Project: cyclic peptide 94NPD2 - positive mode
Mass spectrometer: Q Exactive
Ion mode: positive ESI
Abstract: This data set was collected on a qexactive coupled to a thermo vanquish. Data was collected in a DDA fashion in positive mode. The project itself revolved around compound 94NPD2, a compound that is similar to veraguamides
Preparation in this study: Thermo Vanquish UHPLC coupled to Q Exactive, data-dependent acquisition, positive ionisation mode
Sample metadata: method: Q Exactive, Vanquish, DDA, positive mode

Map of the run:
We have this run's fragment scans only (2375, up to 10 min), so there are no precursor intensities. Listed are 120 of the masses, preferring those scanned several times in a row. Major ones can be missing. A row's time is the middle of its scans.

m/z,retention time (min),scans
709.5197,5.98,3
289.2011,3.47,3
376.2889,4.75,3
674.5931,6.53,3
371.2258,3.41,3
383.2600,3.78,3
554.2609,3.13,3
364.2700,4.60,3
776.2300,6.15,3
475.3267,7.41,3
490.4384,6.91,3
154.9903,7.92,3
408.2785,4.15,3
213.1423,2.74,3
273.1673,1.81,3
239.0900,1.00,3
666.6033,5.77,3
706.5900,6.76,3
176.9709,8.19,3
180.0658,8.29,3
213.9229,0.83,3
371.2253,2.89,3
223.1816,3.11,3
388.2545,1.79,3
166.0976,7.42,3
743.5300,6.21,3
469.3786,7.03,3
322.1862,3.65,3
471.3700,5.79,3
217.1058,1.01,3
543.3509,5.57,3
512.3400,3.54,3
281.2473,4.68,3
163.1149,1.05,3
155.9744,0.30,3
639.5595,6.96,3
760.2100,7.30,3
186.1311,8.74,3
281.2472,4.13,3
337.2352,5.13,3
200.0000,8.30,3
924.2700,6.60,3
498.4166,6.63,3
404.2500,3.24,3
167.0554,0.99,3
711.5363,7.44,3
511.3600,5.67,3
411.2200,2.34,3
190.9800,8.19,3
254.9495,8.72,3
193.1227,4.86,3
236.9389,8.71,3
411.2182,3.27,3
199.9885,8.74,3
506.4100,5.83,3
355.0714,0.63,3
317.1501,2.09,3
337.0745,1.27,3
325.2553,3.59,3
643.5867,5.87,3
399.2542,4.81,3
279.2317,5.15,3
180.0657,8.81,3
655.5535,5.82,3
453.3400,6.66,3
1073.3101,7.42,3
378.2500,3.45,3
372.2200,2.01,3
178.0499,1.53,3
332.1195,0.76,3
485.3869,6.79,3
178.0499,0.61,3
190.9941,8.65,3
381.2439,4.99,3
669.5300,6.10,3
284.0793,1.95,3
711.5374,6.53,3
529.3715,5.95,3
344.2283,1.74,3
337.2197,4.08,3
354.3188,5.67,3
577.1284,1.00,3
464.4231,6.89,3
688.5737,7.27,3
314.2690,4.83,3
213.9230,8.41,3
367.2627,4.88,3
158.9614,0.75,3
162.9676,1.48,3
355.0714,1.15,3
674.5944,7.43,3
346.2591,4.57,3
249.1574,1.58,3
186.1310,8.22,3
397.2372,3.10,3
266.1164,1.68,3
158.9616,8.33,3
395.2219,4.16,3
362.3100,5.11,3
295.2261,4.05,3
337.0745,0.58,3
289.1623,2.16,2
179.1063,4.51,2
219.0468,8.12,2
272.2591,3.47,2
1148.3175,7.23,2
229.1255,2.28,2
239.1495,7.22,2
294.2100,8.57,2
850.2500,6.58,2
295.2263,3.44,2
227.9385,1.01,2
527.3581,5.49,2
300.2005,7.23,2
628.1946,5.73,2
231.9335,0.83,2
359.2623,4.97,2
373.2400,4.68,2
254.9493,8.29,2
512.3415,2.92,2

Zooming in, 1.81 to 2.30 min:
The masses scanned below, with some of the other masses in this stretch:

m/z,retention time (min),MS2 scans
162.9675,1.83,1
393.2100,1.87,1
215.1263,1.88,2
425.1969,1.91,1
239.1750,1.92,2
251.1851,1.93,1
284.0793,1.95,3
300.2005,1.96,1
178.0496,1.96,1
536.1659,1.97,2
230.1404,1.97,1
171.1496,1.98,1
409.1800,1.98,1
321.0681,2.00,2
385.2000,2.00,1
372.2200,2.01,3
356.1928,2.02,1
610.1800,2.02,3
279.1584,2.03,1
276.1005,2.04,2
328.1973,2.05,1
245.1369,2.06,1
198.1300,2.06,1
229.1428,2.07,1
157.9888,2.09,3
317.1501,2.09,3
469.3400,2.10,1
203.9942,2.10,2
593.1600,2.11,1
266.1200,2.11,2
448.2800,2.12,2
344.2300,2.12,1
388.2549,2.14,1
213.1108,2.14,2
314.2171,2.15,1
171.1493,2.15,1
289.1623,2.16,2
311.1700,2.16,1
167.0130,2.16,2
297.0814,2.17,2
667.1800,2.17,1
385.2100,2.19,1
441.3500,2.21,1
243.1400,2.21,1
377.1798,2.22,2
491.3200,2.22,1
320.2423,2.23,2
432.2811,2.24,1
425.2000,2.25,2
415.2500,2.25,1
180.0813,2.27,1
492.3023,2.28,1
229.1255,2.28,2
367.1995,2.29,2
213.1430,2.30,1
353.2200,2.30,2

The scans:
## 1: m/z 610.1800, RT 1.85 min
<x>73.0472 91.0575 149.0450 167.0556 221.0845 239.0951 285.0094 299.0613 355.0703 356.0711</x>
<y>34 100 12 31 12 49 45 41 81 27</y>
Reads as siloxane background ion. (p = 0.95)

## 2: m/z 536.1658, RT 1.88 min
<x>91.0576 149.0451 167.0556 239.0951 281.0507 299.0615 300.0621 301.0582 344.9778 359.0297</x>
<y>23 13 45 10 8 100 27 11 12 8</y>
Reads as siloxane background ion. (p = 0.95)

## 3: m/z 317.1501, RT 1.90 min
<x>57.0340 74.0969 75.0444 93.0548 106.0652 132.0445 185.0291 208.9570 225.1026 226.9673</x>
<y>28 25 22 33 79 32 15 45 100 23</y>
Likely formula C17H20N2O4 ([M+H]+, ion C17H21N2O4+). (p = 0.95).
Peak formulas, by exact mass:
- m/z 57.0340 C3H5O+
- m/z 74.0969 C4H12N+
- m/z 75.0444 C3H7O2+
- m/z 93.0548 C3H9O3+
- m/z 106.0652 C7H8N+
- m/z 132.0445 C8H6NO+
- m/z 225.1026 C14H13N2O+

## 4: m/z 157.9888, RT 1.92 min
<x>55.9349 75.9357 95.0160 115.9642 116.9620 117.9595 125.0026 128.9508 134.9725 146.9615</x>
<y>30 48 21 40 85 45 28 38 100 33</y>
Reads as inorganic or metal-containing ion. (p = 0.80)

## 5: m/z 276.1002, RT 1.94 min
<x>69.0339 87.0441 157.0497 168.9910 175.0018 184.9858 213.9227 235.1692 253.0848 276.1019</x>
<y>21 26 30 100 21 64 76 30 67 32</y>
Fragments with one fitting formula: 87.0441 C4H7O2+, 69.0339 C4H5O+. No confident formula. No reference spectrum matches.

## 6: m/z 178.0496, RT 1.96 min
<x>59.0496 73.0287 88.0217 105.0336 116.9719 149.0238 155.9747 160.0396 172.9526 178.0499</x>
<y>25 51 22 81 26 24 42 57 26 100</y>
Likely formula C9H7NO3 ([M+H]+, ion C9H8NO3+).

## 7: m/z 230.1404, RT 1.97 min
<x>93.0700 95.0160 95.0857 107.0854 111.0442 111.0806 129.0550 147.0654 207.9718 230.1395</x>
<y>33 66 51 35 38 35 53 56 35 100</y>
Tentative composition C11H20NO4+. The call may need more than this one scan. (p = 0.72).
Peak formulas, by exact mass:
- m/z 93.0700 C7H9+
- m/z 95.0857 C7H11+
- m/z 107.0854 C8H11+
- m/z 111.0442 C6H7O2+
- m/z 111.0806 C7H11O+
- m/z 129.0550 C6H9O3+
- m/z 147.0654 C6H11O4+
- m/z 230.1395 C11H20NO4+ precursor

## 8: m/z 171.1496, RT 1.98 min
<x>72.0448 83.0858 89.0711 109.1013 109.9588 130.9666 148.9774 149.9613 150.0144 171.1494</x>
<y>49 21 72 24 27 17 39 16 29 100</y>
Likely formula C9H18N2O ([M+H]+, ion C9H19N2O+). (p = 0.82).
Peak formulas, by exact mass:
- m/z 72.0448 C3H6NO+
- m/z 83.0858 C6H11+
- m/z 89.0711 C3H9N2O+
- m/z 109.1013 C8H13+
- m/z 171.1494 C9H19N2O+ precursor

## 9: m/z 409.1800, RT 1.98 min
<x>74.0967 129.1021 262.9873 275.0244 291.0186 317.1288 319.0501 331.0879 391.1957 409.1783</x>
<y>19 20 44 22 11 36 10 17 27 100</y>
Fragments with one fitting formula: 74.0967 C4H12N+. No confident formula. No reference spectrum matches.

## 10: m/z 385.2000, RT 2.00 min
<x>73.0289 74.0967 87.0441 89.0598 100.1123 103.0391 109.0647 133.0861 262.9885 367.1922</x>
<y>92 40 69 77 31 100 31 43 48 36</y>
Fragments with one fitting formula: 103.0391 C4H7O3+, 100.1123 C6H14N+, 89.0598 C4H9O2+, 87.0441 C4H7O2+, 74.0967 C4H12N+, 73.0289 C3H5O2+. Possible markers: 89.0598 (polyethylene glycol unit). No confident formula. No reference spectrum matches.

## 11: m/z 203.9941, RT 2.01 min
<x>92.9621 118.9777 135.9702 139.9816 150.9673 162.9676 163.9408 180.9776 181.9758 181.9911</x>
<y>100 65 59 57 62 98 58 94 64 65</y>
Reads as inorganic or metal-containing ion. (p = 0.80)

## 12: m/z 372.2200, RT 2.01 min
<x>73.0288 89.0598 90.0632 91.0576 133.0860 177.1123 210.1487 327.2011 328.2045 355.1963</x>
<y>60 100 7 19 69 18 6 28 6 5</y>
Formula candidates: C19H34NO4S+, score 0.79. If C19H34NO4S+: assigned ions: 355.1963 C19H31O4S+, 327.2011 C18H31O3S+, 210.1487 C12H20NO2+, 91.0576 C4H11S+, 73.0288 C3H5O2+. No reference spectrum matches.

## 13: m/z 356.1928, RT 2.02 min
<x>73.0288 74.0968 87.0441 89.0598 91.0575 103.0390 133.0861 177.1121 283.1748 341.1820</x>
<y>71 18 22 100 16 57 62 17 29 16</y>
Tentative composition C14H30NO9+. (p = 0.58).
Peak formulas, by exact mass:
- m/z 73.0288 C3H5O2+
- m/z 87.0441 C4H7O2+
- m/z 89.0598 C4H9O2+
- m/z 103.0390 C4H7O3+
- m/z 133.0861 C6H13O3+
- m/z 177.1121 C8H17O4+
- m/z 283.1748 C12H27O7+
Structure candidates for C14H26O9 [M+NH4]+, most likely first:
- O=C(O)CCOCCOCCOCCOCCOCCC(=O)O: 42%
- other: 58%

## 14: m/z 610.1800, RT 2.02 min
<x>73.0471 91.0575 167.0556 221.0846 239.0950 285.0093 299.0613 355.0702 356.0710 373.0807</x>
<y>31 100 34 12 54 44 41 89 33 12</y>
Reads as siloxane background ion. (p = 0.95)

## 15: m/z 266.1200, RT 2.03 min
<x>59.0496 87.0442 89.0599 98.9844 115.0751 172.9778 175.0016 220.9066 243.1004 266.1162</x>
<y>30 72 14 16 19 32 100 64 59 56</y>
Fragments with one fitting formula: 89.0599 C4H9O2+, 87.0442 C4H7O2+, 59.0496 C3H7O+. No confident formula. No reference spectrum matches.

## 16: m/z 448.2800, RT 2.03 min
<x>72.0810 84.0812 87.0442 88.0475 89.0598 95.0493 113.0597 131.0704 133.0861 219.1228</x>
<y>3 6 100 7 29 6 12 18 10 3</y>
Fragments with one fitting formula: 89.0598 C4H9O2+, 87.0442 C4H7O2+, 84.0812 C5H10N+. Possible markers: 89.0598 (polyethylene glycol unit). Formula candidates: C24H38N3O5+, score 0.12. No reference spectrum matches.

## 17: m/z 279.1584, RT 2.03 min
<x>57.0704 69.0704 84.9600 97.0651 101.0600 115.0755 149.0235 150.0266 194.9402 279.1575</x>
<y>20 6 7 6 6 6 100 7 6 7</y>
Likely formula C16H22O4 ([M+H]+, ion C16H23O4+). (p = 0.90). Likely class: Benzene and substituted derivatives.
Peak formulas, by exact mass:
- m/z 57.0704 C4H9+
- m/z 69.0704 C5H9+
- m/z 97.0651 C6H9O+
- m/z 101.0600 C5H9O2+
- m/z 115.0755 C6H11O2+
- m/z 149.0235 C8H5O3+
- m/z 279.1575 C16H23O4+ precursor

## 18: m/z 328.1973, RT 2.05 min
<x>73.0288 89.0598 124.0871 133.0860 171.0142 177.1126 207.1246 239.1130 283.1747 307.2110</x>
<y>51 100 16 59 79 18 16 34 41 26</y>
Neutral losses: CH3NO to 283.1747. Fragments with one fitting formula: 89.0598 C4H9O2+, 73.0288 C3H5O2+. Possible markers: 89.0598 (polyethylene glycol unit). No confident formula. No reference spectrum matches.

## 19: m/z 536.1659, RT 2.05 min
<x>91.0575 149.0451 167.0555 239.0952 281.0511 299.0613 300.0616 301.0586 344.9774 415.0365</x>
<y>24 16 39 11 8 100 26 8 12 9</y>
Reads as siloxane background ion. (p = 0.95)

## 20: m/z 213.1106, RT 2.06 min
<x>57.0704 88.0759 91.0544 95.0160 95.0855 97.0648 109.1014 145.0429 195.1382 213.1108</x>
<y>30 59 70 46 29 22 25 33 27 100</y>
Fragments with one fitting formula: 109.1014 C8H13+, 95.0855 C7H11+, 91.0544 C7H7+, 88.0759 C4H10NO+, 57.0704 C4H9+. Possible markers: 91.0544 (benzyl or tropylium). No confident formula. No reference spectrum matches.

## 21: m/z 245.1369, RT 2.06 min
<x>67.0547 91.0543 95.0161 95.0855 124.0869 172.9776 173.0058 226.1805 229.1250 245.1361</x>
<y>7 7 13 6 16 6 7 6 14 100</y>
Fragments with one fitting formula: 95.0855 C7H11+, 91.0543 C7H7+, 67.0547 C5H7+. Possible markers: 91.0543 (benzyl or tropylium). No confident formula. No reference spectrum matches.

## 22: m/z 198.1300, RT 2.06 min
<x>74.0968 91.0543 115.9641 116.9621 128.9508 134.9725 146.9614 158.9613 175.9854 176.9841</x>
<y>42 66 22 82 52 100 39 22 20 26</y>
Fragments with one fitting formula: 74.0968 C4H12N+. No confident formula. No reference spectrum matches.

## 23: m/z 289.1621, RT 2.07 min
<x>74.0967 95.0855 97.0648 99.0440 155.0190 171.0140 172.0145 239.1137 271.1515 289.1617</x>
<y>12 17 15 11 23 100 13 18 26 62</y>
Tentative composition C12H26NaO6+. This ion alone may not settle the call. Much of the strong signal is not assigned to this ion.

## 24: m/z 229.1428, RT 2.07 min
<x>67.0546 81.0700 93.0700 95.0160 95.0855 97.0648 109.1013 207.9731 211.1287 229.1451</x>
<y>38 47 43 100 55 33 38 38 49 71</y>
Tentative composition C12H21O4+. (p = 0.69).
Peak formulas, by exact mass:
- m/z 67.0546 C5H7+
- m/z 81.0700 C6H9+
- m/z 93.0700 C7H9+
- m/z 95.0855 C7H11+
- m/z 97.0648 C6H9O+
- m/z 109.1013 C8H13+
- m/z 229.1451 C12H21O4+ precursor

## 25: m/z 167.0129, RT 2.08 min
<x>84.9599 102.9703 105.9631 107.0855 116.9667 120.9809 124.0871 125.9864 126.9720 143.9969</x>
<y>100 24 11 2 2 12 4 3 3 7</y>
Reads as inorganic or metal-containing ion. (p = 0.80)

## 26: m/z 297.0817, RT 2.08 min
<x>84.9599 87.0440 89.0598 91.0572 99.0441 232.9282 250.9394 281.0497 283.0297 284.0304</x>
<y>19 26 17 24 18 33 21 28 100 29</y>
Fragments with one fitting formula: 89.0598 C4H9O2+, 87.0440 C4H7O2+. Possible markers: 89.0598 (polyethylene glycol unit). No confident formula. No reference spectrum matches.

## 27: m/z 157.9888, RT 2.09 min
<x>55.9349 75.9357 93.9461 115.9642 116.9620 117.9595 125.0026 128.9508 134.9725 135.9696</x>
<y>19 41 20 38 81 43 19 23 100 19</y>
Reads as inorganic or metal-containing ion. (p = 0.80)

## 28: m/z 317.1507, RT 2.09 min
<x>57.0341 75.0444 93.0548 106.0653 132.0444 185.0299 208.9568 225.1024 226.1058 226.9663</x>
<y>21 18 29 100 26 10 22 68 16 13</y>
Likely formula C17H20N2O4 ([M+H]+, ion C17H21N2O4+). (p = 0.95). Likely class: Benzene and substituted derivatives.
Peak formulas, by exact mass:
- m/z 57.0341 C3H5O+
- m/z 75.0444 C3H7O2+
- m/z 93.0548 C3H9O3+
- m/z 106.0653 C7H8N+
- m/z 132.0444 C8H6NO+
- m/z 225.1024 C14H13N2O+

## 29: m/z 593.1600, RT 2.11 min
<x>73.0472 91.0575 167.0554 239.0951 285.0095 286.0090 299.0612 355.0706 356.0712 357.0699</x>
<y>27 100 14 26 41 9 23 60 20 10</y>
Reads as siloxane background ion. (p = 0.95)

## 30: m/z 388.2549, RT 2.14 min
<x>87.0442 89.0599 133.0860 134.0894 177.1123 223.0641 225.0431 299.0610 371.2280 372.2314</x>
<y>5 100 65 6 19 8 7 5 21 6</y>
Likely Octaethylene glycol, OCCOCCOCCOCCOCCOCCOCCOCCO (C16H34O9, [M+NH4]+). (p = 0.88).
Peak formulas, by exact mass:
- m/z 87.0442 C4H7O2+
- m/z 89.0599 C4H9O2+ from *CCOCCO
- m/z 133.0860 C6H13O3+ from *CCOCCOCCO
- m/z 177.1123 C8H17O4+ from *CCOCCOCCOCCO
- m/z 371.2280 C16H35O9+
Structure candidates for C16H34O9 [M+NH4]+, most likely first:
- Octaethylene glycol, OCCOCCOCCOCCOCCOCCOCCOCCO: 88%
- other: 12%

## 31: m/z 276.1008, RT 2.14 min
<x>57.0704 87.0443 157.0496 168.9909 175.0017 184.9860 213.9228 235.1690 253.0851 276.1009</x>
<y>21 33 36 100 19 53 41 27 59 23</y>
Fragments with one fitting formula: 87.0443 C4H7O2+, 57.0704 C4H9+. No confident formula. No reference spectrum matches.

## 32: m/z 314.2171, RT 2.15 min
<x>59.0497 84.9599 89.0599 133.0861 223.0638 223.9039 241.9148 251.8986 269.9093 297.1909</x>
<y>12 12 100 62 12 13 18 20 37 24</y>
Tentative composition C13H32NO7+. (p = 0.58).
Peak formulas, by exact mass:
- m/z 59.0497 C3H7O+
- m/z 89.0599 C4H9O2+
- m/z 133.0861 C6H13O3+
- m/z 297.1909 C13H29O7+
Structure candidates for C13H28O7 [M+NH4]+, most likely first:
- hexaethylene glycol monomethyl ether, COCCOCCOCCOCCOCCOCCO: 38%
- other: 62%

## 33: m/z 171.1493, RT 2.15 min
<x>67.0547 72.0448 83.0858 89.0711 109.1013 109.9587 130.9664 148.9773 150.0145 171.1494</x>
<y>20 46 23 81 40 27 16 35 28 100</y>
Tentative composition C9H19N2O+. (p = 0.70).
Peak formulas, by exact mass:
- m/z 67.0547 C5H7+
- m/z 72.0448 C3H6NO+
- m/z 83.0858 C6H11+
- m/z 89.0711 C3H9N2O+
- m/z 109.1013 C8H13+
- m/z 171.1494 C9H19N2O+ precursor

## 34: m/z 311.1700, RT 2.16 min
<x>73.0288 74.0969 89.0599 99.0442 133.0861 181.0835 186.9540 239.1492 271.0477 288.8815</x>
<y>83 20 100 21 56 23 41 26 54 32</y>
Tentative composition C13H27O8+. The call may need more than this one scan. (p = 0.67).
Peak formulas, by exact mass:
- m/z 73.0288 C3H5O2+
- m/z 89.0599 C4H9O2+
- m/z 99.0442 C5H7O2+
- m/z 133.0861 C6H13O3+
- m/z 239.1492 C10H23O6+
Structure candidates for C13H26O8 [M+H]+, most likely first:
- O=COCCOCCOCCOCCOCCOCCO: 44%
- other: 56%

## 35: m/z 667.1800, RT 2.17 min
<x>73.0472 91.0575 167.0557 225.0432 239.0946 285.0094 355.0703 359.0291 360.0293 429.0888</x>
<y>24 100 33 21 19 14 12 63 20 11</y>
Reads as siloxane background ion. (p = 0.95)

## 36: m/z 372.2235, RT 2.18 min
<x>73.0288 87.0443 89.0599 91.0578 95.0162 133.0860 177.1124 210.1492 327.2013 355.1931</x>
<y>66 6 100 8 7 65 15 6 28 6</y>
Likely formula C15H30O9 ([M+NH4]+, ion C15H34NO9+). (p = 0.96). Likely class: Carboxylic acids and derivatives.
Peak formulas, by exact mass:
- m/z 73.0288 C3H5O2+
- m/z 87.0443 C4H7O2+
- m/z 89.0599 C4H9O2+
- m/z 133.0860 C6H13O3+
- m/z 177.1124 C8H17O4+
- m/z 210.1492 C12H20NO2+
- m/z 327.2013 C14H31O8+
Structure candidates for C15H30O9 [M+NH4]+, most likely first:
- O=COCCOCCOCCOCCOCCOCCOCCO (in silico): 22%
- O=C(O)CCOCCOCCOCCOCCOCCOCCO: 5%
- other: 73%

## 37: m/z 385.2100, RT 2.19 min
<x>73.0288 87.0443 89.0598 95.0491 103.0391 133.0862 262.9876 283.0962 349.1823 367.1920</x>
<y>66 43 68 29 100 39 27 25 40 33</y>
Fragments with one fitting formula: 103.0391 C4H7O3+, 89.0598 C4H9O2+, 87.0443 C4H7O2+, 73.0288 C3H5O2+. Possible markers: 89.0598 (polyethylene glycol unit). No confident formula. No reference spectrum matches.

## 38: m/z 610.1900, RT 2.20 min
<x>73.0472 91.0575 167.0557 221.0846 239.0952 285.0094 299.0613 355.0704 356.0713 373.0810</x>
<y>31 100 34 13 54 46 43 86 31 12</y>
Reads as siloxane background ion. (p = 0.95)

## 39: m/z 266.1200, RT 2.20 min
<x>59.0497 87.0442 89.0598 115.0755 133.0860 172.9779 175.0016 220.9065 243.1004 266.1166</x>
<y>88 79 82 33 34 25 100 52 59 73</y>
Fragments with one fitting formula: 89.0598 C4H9O2+, 87.0442 C4H7O2+, 59.0497 C3H7O+. Possible markers: 89.0598 (polyethylene glycol unit). No confident formula. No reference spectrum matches.

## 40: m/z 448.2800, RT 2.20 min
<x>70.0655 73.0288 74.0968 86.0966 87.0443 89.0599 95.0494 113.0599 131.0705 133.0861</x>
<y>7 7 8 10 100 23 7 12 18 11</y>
Fragments with one fitting formula: 89.0599 C4H9O2+, 87.0443 C4H7O2+, 86.0966 C5H12N+, 74.0968 C4H12N+, 73.0288 C3H5O2+, 70.0655 C4H8N+. Possible markers: 89.0599 (polyethylene glycol unit). Formula candidates: C22H43NO6P+, score 0.09. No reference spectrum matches.

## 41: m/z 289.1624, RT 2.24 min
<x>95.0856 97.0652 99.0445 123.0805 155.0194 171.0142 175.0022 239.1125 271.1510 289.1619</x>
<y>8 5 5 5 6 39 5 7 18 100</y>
Neutral losses: H2O to 271.1510. Fragments with one fitting formula: 97.0652 C6H9O+, 95.0856 C7H11+. No confident formula. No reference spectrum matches.

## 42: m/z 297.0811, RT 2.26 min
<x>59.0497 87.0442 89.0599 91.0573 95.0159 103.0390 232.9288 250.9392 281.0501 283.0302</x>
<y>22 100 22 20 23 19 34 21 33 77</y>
Fragments with one fitting formula: 103.0390 C4H7O3+, 89.0599 C4H9O2+, 87.0442 C4H7O2+, 59.0497 C3H7O+. Possible markers: 89.0599 (polyethylene glycol unit). No confident formula. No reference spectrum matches.

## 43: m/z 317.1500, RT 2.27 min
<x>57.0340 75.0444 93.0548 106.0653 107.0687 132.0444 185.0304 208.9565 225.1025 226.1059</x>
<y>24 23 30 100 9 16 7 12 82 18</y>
Likely formula C17H20N2O4 ([M+H]+, ion C17H21N2O4+). (p = 0.96). Likely class: Benzene and substituted derivatives.
Peak formulas, by exact mass:
- m/z 57.0340 C3H5O+
- m/z 75.0444 C3H7O2+
- m/z 93.0548 C3H9O3+
- m/z 106.0653 C7H8N+
- m/z 132.0444 C8H6NO+
- m/z 225.1025 C14H13N2O+

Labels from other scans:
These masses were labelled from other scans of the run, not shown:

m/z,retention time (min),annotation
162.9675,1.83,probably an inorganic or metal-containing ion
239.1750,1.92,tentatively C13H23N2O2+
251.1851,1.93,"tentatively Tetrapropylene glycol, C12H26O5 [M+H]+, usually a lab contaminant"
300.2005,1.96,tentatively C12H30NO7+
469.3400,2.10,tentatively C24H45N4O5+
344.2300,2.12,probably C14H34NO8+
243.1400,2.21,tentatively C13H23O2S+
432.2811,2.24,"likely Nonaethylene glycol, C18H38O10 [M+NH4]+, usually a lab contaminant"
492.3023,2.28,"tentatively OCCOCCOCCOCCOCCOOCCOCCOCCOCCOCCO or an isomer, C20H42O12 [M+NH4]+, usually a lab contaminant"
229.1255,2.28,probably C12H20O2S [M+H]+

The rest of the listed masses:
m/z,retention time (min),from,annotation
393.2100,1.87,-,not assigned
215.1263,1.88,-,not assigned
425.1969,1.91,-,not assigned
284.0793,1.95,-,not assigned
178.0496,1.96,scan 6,probably C9H7NO3 [M+H]+
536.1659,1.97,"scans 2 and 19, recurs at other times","probably a siloxane background ion (perhaps background, or a peak's tail)"
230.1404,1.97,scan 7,tentatively C11H20NO4+
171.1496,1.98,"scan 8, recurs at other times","probably C9H18N2O [M+H]+ (perhaps background, or a peak's tail)"
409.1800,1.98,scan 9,not assigned
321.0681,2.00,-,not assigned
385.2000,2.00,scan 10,not assigned
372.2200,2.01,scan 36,probably C15H30O9 [M+NH4]+
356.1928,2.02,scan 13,tentatively C14H30NO9+
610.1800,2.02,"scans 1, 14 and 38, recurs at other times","probably a siloxane background ion (perhaps background, or a peak's tail)"
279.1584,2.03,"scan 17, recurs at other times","probably C16H22O4 [M+H]+ (perhaps background, or a peak's tail)"
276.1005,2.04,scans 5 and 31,not assigned
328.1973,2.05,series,"probably a PEG-type polymer or detergent, in a series with steps of C2H4O"
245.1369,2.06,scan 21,not assigned
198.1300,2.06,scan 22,not assigned
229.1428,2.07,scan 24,tentatively C12H21O4+
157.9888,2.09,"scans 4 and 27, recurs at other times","probably an inorganic or metal-containing ion (perhaps background, or a peak's tail)"
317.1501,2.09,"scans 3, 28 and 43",probably C17H20N2O4 [M+H]+
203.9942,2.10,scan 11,probably an inorganic or metal-containing ion
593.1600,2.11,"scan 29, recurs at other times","probably a siloxane background ion (perhaps background, or a peak's tail)"
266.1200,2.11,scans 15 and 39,not assigned
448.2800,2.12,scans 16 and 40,not assigned
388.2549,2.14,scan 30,"likely Octaethylene glycol, C16H34O9 [M+NH4]+, usually a lab contaminant"
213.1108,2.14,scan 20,not assigned
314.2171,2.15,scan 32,tentatively C13H32NO7+
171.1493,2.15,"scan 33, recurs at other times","tentatively C9H19N2O+ (perhaps background, or a peak's tail)"
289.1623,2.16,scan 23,tentatively C12H26NaO6+ (the spectrum may be mixed)
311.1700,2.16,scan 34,tentatively C13H27O8+
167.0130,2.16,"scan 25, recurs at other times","probably an inorganic or metal-containing ion (perhaps background, or a peak's tail)"
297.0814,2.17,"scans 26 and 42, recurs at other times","not assigned (perhaps background, or a peak's tail)"
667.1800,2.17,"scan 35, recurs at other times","probably a siloxane background ion (perhaps background, or a peak's tail)"
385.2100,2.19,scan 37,not assigned
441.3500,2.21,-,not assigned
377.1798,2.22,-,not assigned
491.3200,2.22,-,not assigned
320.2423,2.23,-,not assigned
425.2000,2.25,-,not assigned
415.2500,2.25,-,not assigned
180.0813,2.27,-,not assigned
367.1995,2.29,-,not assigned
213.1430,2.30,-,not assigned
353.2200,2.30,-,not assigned